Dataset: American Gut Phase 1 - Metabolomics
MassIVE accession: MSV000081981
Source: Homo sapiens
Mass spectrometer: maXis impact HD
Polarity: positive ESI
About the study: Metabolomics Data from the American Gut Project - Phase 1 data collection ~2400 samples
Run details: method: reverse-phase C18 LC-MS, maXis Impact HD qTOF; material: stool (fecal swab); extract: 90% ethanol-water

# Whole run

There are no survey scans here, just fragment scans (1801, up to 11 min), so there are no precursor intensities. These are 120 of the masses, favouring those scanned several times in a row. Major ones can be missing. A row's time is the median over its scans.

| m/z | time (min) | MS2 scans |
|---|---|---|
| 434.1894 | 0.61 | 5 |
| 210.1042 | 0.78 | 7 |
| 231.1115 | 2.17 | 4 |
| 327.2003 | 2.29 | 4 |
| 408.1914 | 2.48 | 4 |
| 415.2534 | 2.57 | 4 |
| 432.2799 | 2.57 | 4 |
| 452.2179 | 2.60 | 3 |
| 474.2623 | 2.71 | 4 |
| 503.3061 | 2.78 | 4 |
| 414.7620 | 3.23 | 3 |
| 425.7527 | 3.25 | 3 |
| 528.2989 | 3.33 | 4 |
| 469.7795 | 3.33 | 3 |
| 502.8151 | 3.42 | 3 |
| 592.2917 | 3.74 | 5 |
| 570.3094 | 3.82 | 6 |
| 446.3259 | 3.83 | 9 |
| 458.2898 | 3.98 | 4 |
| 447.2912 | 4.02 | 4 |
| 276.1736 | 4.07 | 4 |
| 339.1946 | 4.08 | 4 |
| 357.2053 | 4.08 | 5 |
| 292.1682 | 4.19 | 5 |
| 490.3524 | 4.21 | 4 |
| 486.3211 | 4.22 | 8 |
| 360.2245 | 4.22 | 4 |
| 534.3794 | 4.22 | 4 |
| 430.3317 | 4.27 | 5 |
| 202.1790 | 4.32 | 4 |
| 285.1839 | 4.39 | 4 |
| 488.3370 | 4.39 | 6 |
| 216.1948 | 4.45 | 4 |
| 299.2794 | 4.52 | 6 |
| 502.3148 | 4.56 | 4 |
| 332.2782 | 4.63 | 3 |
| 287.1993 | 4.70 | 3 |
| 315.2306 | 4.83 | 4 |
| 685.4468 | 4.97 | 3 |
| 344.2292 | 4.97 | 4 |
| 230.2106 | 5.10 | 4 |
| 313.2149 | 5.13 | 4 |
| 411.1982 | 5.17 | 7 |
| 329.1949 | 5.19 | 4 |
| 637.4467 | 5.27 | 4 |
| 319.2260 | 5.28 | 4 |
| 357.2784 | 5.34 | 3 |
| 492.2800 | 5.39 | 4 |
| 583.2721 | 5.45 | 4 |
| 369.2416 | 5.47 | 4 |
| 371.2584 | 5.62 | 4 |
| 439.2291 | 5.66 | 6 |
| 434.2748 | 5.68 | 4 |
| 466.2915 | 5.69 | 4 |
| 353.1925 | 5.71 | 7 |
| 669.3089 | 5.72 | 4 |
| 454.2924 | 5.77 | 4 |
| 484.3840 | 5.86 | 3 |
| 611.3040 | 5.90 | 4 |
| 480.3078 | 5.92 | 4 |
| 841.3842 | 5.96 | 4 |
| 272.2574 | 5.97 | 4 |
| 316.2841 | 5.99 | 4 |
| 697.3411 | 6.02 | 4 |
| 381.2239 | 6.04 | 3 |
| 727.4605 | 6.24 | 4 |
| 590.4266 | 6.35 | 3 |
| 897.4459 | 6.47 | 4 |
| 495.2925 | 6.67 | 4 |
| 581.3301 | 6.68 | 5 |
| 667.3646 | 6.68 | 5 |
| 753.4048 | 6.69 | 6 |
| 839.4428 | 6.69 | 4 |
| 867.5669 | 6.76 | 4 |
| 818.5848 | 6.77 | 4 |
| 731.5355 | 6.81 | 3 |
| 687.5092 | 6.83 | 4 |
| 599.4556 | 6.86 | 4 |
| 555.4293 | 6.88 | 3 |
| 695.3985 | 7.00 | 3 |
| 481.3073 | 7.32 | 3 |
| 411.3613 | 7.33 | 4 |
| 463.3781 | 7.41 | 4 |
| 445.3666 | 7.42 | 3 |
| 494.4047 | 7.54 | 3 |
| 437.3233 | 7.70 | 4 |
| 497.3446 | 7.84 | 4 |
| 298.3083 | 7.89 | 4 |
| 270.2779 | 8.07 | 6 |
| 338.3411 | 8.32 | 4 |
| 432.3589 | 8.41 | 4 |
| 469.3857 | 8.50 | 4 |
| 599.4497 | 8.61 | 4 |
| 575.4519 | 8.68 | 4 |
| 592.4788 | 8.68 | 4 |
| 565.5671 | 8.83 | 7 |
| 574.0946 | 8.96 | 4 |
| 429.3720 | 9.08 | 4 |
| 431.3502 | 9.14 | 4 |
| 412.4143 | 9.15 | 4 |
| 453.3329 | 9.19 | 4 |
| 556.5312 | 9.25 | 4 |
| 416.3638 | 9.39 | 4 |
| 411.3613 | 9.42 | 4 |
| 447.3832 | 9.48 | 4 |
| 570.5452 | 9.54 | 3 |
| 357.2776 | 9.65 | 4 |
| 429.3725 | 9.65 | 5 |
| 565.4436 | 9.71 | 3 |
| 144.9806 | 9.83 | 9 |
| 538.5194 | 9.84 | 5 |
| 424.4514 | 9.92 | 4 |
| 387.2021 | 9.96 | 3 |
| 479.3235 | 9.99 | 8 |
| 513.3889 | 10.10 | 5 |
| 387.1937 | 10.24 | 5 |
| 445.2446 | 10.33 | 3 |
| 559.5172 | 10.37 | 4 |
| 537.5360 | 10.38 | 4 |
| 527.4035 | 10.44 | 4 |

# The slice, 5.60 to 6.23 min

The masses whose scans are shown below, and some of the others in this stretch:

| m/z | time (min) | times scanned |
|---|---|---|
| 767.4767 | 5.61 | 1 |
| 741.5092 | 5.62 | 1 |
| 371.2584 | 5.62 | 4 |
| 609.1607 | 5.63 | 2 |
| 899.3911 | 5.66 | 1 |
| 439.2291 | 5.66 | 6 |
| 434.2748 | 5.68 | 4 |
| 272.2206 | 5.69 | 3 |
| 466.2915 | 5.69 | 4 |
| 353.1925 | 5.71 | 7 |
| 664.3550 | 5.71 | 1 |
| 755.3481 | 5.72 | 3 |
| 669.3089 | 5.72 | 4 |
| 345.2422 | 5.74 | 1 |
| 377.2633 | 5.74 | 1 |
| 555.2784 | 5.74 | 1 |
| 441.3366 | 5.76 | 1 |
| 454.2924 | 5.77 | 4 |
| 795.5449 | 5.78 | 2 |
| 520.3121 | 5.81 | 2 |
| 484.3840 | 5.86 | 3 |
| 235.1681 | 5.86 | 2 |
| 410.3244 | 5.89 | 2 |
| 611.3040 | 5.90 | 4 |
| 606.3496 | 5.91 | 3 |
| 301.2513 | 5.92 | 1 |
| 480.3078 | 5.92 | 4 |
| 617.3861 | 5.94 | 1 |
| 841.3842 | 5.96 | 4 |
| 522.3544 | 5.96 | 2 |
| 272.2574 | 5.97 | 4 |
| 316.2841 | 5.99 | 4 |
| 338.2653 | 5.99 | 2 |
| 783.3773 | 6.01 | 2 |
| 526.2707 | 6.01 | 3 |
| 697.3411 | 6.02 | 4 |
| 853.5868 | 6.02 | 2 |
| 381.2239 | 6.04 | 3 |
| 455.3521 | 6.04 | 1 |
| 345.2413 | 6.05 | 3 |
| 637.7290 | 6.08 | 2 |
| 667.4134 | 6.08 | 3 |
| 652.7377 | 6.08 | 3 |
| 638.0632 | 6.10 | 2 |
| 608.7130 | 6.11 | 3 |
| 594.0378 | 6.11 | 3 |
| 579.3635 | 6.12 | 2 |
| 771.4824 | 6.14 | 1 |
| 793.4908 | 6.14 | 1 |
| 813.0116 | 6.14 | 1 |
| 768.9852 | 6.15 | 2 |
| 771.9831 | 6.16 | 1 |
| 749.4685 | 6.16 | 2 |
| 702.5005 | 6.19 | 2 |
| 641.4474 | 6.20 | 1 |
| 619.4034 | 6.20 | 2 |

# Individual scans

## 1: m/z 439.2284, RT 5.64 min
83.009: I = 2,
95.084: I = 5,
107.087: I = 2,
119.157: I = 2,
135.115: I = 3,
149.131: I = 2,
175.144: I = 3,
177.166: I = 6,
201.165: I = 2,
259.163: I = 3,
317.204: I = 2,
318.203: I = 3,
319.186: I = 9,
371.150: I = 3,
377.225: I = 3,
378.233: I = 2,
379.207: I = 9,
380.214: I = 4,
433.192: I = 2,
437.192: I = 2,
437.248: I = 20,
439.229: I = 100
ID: Best ion formula, uncertain: C21H36NaO8+. (p = 0.60).
Fragment ions:
  439.229: C21H36NaO8+ (precursor)
  379.207: C19H32NaO6+ (loss of C2H4O2)
  377.225: C20H34NaO5+ (loss of CH2O3)
  317.204: C18H30NaO3+
  259.163: C15H24NaO2+
  149.131: C11H17+
  135.115: C10H15+
  95.084: C7H11+
  83.009: C2H4NaO2+

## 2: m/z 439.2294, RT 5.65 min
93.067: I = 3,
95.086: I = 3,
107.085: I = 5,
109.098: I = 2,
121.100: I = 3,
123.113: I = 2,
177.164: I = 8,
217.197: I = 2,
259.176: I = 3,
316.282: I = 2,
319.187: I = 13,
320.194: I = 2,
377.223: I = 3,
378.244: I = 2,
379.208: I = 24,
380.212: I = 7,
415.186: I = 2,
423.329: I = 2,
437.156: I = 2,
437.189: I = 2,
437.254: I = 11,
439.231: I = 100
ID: C21H36NaO8+; most likely C21H36O8 as [M+Na]+. No structure assigned. (p = 0.95).
Fragment ions:
  439.231: C21H36NaO8+ (precursor)
  177.164: C13H21+
  121.100: C9H13+
  107.085: C8H11+
  95.086: C7H11+

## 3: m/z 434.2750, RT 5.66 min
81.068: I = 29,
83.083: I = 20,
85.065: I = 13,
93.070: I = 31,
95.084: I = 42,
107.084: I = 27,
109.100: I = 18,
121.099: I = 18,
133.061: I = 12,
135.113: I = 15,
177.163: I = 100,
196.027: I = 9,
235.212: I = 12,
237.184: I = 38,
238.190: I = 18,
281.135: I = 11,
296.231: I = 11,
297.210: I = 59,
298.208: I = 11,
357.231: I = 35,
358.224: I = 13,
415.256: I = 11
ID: Elutes with scan 2, and together they fit one molecule, C21H36O8, as [M+Na]+ there and [M+NH4]+ here. That would make the ion C21H40NO8+.
Fragment ions:
  237.184: C15H25O2+
  177.163: C13H21+
  121.099: C9H13+
  109.100: C8H13+
  107.084: C8H11+
  95.084: C7H11+
  93.070: C7H9+
  85.065: C5H9O+
  81.068: C6H9+
Structure candidates for C21H36O8 [M+NH4]+, most likely first:
  0.07 [7-acetyloxy-4,4-bis(3-acetyloxypropyl)heptyl] acetate, CC(=O)OCCCC(CCCOC(C)=O)(CCCOC(C)=O)CCCOC(C)=O
  0.05 [(2S,3S,4R)-2,3,4-triacetyloxytridecyl] acetate, CCCCCCCCCC(OC(C)=O)C(OC(C)=O)C(COC(C)=O)OC(C)=O
  0.88 not listed

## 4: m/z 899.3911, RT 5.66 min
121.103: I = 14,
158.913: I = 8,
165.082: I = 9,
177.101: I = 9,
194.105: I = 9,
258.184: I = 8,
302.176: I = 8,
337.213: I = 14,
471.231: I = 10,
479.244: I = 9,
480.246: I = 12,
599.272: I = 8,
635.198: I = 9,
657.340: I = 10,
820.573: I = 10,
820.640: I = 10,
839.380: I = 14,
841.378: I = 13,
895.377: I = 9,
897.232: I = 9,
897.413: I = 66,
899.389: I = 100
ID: Best ion formula, uncertain: C41H64NaO20+. This scan alone may not settle the call.

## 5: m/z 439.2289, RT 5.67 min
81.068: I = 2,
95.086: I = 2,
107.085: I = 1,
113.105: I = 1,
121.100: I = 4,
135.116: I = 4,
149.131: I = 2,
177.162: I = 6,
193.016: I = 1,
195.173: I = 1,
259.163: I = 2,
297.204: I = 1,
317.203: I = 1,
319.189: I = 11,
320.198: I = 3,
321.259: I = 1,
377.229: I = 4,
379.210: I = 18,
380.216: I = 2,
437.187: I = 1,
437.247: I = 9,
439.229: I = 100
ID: C21H36NaO8+; most likely C21H36O8 as [M+Na]+. No structure assigned. (p = 0.95).
Fragment ions:
  439.229: C21H36NaO8+ (precursor)
  379.210: C21H31O6+
  377.229: C20H34NaO5+ (loss of CH2O3)
  319.189: C19H27O4+
  297.204: C17H29O4+
  259.163: C15H24NaO2+
  195.173: C13H23O+
  177.162: C13H21+
  149.131: C11H17+
  135.116: C10H15+
  121.100: C9H13+
  107.085: C8H11+
  95.086: C7H11+

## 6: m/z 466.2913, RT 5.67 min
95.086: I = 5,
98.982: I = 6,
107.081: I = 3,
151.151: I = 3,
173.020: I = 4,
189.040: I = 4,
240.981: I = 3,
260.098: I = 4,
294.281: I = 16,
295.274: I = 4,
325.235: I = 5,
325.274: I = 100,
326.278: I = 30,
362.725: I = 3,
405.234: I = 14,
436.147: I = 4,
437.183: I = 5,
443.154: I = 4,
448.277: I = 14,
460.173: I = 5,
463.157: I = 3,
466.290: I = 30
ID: Fragments are those of a lysophosphatidylethanolamine. Mass fits LPE 17:1, C22H44NO7P, as [M+H]+.
Fragment ions:
  466.290: C22H45NO7P+ (precursor)
  448.277: C22H43NO6P+ (loss of H2O)
  405.234: C20H38O6P+ (loss of C2H7NO)
  325.274: C20H37O3+
  325.235: C19H33O4+
  173.020: C3H10O6P+
  95.086: C7H11+

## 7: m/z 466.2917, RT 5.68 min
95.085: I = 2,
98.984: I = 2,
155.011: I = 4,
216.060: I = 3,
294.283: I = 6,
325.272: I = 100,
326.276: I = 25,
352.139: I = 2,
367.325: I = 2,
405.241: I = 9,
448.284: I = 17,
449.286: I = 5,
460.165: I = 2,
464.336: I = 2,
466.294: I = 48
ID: Fragments are those of a lysophosphatidylethanolamine. Mass fits LPE 17:1, C22H44NO7P, as [M+H]+.
Fragment ions:
  466.294: C22H45NO7P+ (precursor)
  325.272: C20H37O3+

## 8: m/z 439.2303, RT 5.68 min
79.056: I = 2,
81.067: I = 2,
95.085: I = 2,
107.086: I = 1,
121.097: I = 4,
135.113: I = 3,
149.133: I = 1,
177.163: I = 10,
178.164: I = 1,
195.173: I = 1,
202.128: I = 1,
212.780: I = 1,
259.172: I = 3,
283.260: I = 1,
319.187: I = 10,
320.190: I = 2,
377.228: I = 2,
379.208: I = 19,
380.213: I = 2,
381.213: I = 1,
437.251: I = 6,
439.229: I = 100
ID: C21H36NaO8+; most likely C21H36O8 as [M+Na]+. No structure assigned. (p = 0.94).
Fragment ions:
  439.229: C21H36NaO8+ (precursor)
  377.228: C20H34NaO5+ (loss of CH2O3)
  283.260: C18H35O2+
  195.173: C13H23O+
  177.163: C13H21+
  107.086: C8H11+
  95.085: C7H11+

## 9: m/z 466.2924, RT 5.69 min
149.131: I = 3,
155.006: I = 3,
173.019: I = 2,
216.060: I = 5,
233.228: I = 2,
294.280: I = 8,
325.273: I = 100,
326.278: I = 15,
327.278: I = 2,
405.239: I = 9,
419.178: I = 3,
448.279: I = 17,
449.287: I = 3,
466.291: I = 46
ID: lysophosphatidylethanolamine; LPE 17:1; C22H44NO7P; [M+H]+.
Fragment ions:
  466.291: C22H45NO7P+ (precursor)
  448.279: C22H43NO6P+ (loss of H2O)
  405.239: C20H38O6P+ (loss of C2H7NO)
  325.273: C20H37O3+
  216.060: C5H15NO6P+

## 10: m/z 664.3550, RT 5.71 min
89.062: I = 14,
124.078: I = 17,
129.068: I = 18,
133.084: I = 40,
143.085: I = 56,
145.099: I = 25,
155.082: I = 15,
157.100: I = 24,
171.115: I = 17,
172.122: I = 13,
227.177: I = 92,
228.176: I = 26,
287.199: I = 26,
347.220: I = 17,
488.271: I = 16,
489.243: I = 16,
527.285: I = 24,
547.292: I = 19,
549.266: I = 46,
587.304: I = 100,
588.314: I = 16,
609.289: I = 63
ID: Best ion formula, uncertain: C31H54NO14+. Another ion of the same compound would help confirm this. (p = 0.57).
Fragment ions:
  588.314: C25H50NO14+ (loss of C6H4)
  587.304: C29H47O12+ (loss of C2H7NO2)
  549.266: C29H41O10+
  547.292: C23H47O14+
  347.220: C21H31O4+
  287.199: C19H27O2+
  227.177: C17H23+
  171.115: C13H15+
  157.100: C12H13+
  145.099: C11H13+
  143.085: C11H11+
  133.084: C6H13O3+
  129.068: C10H9+

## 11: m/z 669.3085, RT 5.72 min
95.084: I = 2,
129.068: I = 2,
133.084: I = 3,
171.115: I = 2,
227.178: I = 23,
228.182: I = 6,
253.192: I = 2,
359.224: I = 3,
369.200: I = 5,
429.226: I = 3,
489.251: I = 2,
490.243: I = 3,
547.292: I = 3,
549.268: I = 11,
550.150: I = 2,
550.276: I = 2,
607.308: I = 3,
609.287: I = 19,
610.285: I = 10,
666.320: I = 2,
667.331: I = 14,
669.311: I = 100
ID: Neutral losses: C2H4O2 to 609.287. No formula scored well. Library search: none.

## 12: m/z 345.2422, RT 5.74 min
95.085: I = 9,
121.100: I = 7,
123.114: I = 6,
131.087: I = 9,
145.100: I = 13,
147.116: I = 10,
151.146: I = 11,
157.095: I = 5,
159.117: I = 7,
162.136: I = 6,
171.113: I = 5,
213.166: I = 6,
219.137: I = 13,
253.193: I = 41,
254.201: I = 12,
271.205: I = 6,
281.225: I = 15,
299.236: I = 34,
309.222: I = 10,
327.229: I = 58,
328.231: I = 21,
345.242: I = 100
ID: Ion formula C22H33O3+; adduct and structure open. (p = 1.00).
Fragment ions:
  345.242: C22H33O3+ (precursor)
  327.229: C22H31O2+ (loss of H2O)
  299.236: C21H31O+ (loss of CH2O2)
  281.225: C21H29+ (loss of CH2O2 + H2O)
  271.205: C19H27O+ (loss of C3H6O2)
  253.193: C19H25+ (loss of C3H8O3)
  219.137: C14H19O2+
  147.116: C11H15+
  145.100: C11H13+
  121.100: C9H13+
  95.085: C7H11+

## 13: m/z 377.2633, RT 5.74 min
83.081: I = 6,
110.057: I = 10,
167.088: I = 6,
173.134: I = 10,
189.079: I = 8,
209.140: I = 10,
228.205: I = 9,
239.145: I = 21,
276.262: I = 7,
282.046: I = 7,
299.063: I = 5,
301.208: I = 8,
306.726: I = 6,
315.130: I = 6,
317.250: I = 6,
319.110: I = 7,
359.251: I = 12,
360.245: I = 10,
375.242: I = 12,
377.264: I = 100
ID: Best ion formula, uncertain: C21H38NaO4+. Another ion of the same compound would help confirm this.

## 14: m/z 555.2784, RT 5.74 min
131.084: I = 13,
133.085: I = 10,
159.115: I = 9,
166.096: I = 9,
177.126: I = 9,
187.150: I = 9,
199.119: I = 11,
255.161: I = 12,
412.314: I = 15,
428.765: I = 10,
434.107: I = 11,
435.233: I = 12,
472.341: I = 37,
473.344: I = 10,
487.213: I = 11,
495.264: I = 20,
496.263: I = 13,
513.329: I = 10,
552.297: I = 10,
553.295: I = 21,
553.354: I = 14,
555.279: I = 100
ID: Neutral losses: C5H8 to 487.213. No formula scored well. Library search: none.

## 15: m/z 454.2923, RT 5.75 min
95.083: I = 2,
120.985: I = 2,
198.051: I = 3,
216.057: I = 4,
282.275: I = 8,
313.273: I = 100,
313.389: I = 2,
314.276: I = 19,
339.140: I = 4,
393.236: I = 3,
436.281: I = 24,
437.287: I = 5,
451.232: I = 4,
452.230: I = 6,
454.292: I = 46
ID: lysophosphatidylethanolamine; LPE 16:0; C21H44NO7P; [M+H]+.
Fragment ions:
  454.292: C21H45NO7P+ (precursor)
  436.281: C21H43NO6P+ (loss of H2O)
  313.273: C19H37O3+
  282.275: C18H36NO+

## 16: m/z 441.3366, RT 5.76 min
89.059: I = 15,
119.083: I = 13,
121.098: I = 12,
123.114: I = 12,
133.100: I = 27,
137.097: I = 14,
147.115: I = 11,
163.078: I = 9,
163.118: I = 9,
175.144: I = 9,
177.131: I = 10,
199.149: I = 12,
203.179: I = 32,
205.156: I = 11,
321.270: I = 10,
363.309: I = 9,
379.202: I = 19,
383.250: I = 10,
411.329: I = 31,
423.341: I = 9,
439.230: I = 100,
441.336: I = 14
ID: Low-mass fragments fit 133.100 C10H13+, 89.059 C4H9O2+. Commonly read as 89.059 (polyethylene glycol unit), though other structures fit. No formula scored well. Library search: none.

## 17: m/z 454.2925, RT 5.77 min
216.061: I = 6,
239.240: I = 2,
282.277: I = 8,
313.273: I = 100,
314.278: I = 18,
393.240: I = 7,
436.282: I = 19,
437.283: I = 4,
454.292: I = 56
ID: Level 3: LPE 16:0 | C21H44NO7P | [M+H]+.
Fragment ions:
  454.292: C21H45NO7P+ (precursor)
  436.282: C21H43NO6P+ (loss of H2O)
  393.240: C19H38O6P+ (loss of C2H7NO)
  313.273: C19H37O3+
  282.277: C18H36NO+
  216.061: C5H15NO6P+

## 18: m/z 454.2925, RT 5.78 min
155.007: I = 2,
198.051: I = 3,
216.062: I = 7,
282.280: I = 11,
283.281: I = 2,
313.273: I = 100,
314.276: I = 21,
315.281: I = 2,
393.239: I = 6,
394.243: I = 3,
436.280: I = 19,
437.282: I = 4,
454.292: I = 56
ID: [M+H]+ of LPE 16:0, C21H44NO7P (rule-based lipid annotation).
Fragment ions:
  454.292: C21H45NO7P+ (precursor)
  436.280: C21H43NO6P+ (loss of H2O)
  393.239: C19H38O6P+ (loss of C2H7NO)
  313.273: C19H37O3+

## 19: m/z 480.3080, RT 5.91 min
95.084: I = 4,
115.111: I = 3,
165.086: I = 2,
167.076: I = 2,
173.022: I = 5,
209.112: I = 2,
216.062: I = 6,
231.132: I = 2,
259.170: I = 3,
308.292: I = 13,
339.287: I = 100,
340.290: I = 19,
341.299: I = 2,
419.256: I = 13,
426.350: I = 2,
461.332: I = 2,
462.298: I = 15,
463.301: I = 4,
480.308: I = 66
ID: LPE 18:1, C23H46NO7P, [M+H]+; lysophosphatidylethanolamine by its class-specific fragments.
Fragment ions:
  480.308: C23H47NO7P+ (precursor)
  462.298: C23H45NO6P+ (loss of H2O)
  339.287: C21H39O3+
  308.292: C20H38NO+
  216.062: C5H15NO6P+

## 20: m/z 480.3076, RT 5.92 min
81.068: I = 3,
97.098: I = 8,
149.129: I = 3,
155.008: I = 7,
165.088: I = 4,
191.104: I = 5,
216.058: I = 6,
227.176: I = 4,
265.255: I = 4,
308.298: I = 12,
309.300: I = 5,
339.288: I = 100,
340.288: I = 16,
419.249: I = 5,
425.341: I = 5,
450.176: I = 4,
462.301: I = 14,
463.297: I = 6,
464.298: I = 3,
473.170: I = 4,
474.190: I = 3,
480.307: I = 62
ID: Lipid: LPE 18:1 (C23H46NO7P, [M+H]+).
Fragment ions:
  480.307: C23H47NO7P+ (precursor)
  339.288: C21H39O3+
  191.104: C12H15O2+
  155.008: C3H8O5P+

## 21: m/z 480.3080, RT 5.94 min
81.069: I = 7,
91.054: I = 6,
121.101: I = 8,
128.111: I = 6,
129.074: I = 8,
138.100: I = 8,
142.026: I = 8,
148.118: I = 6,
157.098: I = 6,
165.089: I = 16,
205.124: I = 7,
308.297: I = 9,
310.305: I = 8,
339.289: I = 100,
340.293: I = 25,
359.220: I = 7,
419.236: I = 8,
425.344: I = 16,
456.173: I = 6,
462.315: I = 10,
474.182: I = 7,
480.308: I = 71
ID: Level 3: LPE 18:1 | C23H46NO7P | [M+H]+.
Fragment ions:
  480.308: C23H47NO7P+ (precursor)
  339.289: C21H39O3+
  165.089: C10H13O2+
  142.026: C2H9NO4P+
  121.101: C9H13+
  91.054: C7H7+
  81.069: C6H9+

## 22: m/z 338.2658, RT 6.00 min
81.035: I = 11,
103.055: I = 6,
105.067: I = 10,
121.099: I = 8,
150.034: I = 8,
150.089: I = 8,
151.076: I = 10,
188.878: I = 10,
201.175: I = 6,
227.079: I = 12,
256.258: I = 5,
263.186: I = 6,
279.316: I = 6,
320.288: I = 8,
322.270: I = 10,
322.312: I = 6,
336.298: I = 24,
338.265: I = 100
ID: Best ion formula, uncertain: C18H37NNaO3+. Another ion of the same compound would help confirm this.

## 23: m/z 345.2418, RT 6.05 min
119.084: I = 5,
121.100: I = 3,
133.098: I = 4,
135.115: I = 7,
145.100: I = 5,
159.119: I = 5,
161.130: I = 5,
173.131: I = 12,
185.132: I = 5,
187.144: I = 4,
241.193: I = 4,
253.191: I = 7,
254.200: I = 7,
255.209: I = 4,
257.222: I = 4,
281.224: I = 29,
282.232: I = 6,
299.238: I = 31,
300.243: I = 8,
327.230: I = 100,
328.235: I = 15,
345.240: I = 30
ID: Ion formula C22H33O3+; adduct and structure open. (p = 1.00).
Fragment ions:
  345.240: C22H33O3+ (precursor)
  327.230: C22H31O2+ (loss of H2O)
  281.224: C21H29+ (loss of CH2O2 + H2O)
  253.191: C19H25+ (loss of C3H8O3)
  185.132: C14H17+
  173.131: C13H17+
  145.100: C11H13+
  135.115: C10H15+
  119.084: C9H11+

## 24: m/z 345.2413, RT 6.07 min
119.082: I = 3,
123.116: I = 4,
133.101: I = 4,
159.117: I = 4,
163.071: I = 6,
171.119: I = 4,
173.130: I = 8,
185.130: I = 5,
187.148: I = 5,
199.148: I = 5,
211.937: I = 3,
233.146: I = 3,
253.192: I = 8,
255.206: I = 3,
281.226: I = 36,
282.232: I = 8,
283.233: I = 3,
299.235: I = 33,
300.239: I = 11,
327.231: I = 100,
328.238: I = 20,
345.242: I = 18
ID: Ion formula C22H33O3+; adduct and structure open. (p = 1.00).
Fragment ions:
  345.242: C22H33O3+ (precursor)
  327.231: C22H31O2+ (loss of H2O)
  299.235: C21H31O+ (loss of CH2O2)
  281.226: C21H29+ (loss of CH2O2 + H2O)
  253.192: C19H25+ (loss of C3H8O3)
  199.148: C15H19+
  185.130: C14H17+
  173.130: C13H17+
  123.116: C9H15+

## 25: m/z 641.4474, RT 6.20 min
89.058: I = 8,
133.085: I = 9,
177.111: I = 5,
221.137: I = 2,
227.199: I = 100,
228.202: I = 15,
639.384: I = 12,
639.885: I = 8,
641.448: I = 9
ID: [M+H]+ of C32H64O12; probably CCCCCCCCCCCC(=O)OCCOCCOCCOCCOCCOCCOCCOCCOCCOCCO or a near isomer. (p = 0.78).
Fragment ions:
  641.448: C32H65O12+ (precursor)
  227.199: C14H27O2+
  177.111: C8H17O4+
  133.085: C6H13O3+
  89.058: C4H9O2+

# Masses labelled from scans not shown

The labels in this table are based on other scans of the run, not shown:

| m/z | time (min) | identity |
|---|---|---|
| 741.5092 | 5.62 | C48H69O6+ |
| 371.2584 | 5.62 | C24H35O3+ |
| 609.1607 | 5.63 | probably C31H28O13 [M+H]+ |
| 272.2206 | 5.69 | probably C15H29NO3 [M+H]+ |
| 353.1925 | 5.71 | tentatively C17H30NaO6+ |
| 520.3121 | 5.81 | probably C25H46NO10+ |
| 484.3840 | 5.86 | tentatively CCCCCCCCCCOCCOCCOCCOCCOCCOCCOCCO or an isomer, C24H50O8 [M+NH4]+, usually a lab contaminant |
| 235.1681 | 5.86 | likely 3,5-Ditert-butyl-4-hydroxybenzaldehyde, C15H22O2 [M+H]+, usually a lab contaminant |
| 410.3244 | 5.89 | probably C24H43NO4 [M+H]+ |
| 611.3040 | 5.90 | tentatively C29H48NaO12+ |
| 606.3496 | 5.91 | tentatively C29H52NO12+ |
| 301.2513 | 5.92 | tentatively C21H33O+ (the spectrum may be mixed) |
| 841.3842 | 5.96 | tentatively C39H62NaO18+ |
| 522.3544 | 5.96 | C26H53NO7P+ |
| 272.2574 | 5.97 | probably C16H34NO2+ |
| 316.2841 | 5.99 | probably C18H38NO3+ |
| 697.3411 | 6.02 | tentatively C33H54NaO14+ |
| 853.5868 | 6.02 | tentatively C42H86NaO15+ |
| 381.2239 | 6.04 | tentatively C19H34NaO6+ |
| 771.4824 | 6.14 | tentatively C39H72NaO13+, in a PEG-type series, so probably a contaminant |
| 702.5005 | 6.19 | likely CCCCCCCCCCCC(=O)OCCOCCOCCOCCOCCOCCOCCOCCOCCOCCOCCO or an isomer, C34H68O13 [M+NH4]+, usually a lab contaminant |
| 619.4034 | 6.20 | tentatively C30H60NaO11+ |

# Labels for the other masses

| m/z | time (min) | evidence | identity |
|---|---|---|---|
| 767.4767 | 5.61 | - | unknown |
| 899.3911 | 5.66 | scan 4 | tentatively C41H64NaO20+ |
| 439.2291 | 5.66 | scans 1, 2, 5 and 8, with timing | probably [M+Na]+ of the molecule that gives 434.2748 (C21H36O8) |
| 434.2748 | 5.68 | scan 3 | probably C21H36O8 [M+NH4]+ |
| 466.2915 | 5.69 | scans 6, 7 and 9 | LPE 17:1, C22H44NO7P [M+H]+ |
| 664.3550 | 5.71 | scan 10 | tentatively C31H54NO14+ |
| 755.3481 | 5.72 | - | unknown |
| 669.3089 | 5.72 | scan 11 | unknown |
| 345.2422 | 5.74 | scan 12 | C22H33O3+ |
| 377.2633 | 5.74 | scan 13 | tentatively C21H38NaO4+ |
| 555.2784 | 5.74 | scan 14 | unknown |
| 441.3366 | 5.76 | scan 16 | unknown |
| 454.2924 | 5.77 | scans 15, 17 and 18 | LPE 16:0, C21H44NO7P [M+H]+ |
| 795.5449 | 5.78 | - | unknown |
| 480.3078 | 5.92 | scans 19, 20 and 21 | LPE 18:1, C23H46NO7P [M+H]+ |
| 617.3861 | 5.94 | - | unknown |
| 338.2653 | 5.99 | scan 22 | tentatively C18H37NNaO3+ |
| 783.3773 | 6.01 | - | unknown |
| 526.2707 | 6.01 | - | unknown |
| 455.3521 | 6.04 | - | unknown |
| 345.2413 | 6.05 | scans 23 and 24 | C22H33O3+ |
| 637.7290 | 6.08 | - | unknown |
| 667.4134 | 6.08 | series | likely an ethoxylated polymer, one of a series 44.026 Da apart in neutral mass |
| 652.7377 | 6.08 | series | likely an ethoxylated polymer, one of a series 44.026 Da apart in neutral mass |
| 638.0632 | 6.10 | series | likely an ethoxylated polymer, one of a series 44.026 Da apart in neutral mass |
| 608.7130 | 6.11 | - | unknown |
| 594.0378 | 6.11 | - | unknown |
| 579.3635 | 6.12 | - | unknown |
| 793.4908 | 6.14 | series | likely an ethoxylated polymer, one of a series 44.026 Da apart in neutral mass |
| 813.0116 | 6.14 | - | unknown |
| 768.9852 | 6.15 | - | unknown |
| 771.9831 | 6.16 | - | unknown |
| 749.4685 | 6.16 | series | likely an ethoxylated polymer, one of a series 44.026 Da apart in neutral mass |
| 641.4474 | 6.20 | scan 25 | likely CCCCCCCCCCCC(=O)OCCOCCOCCOCCOCCOCCOCCOCCOCCOCCO or an isomer, C32H64O12 [M+H]+, usually a lab contaminant |

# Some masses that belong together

- At 5.68 min, 2 masses probably come from one molecule, C21H36O8: 434.2748 [M+NH4]+ and 439.2291 [M+Na]+.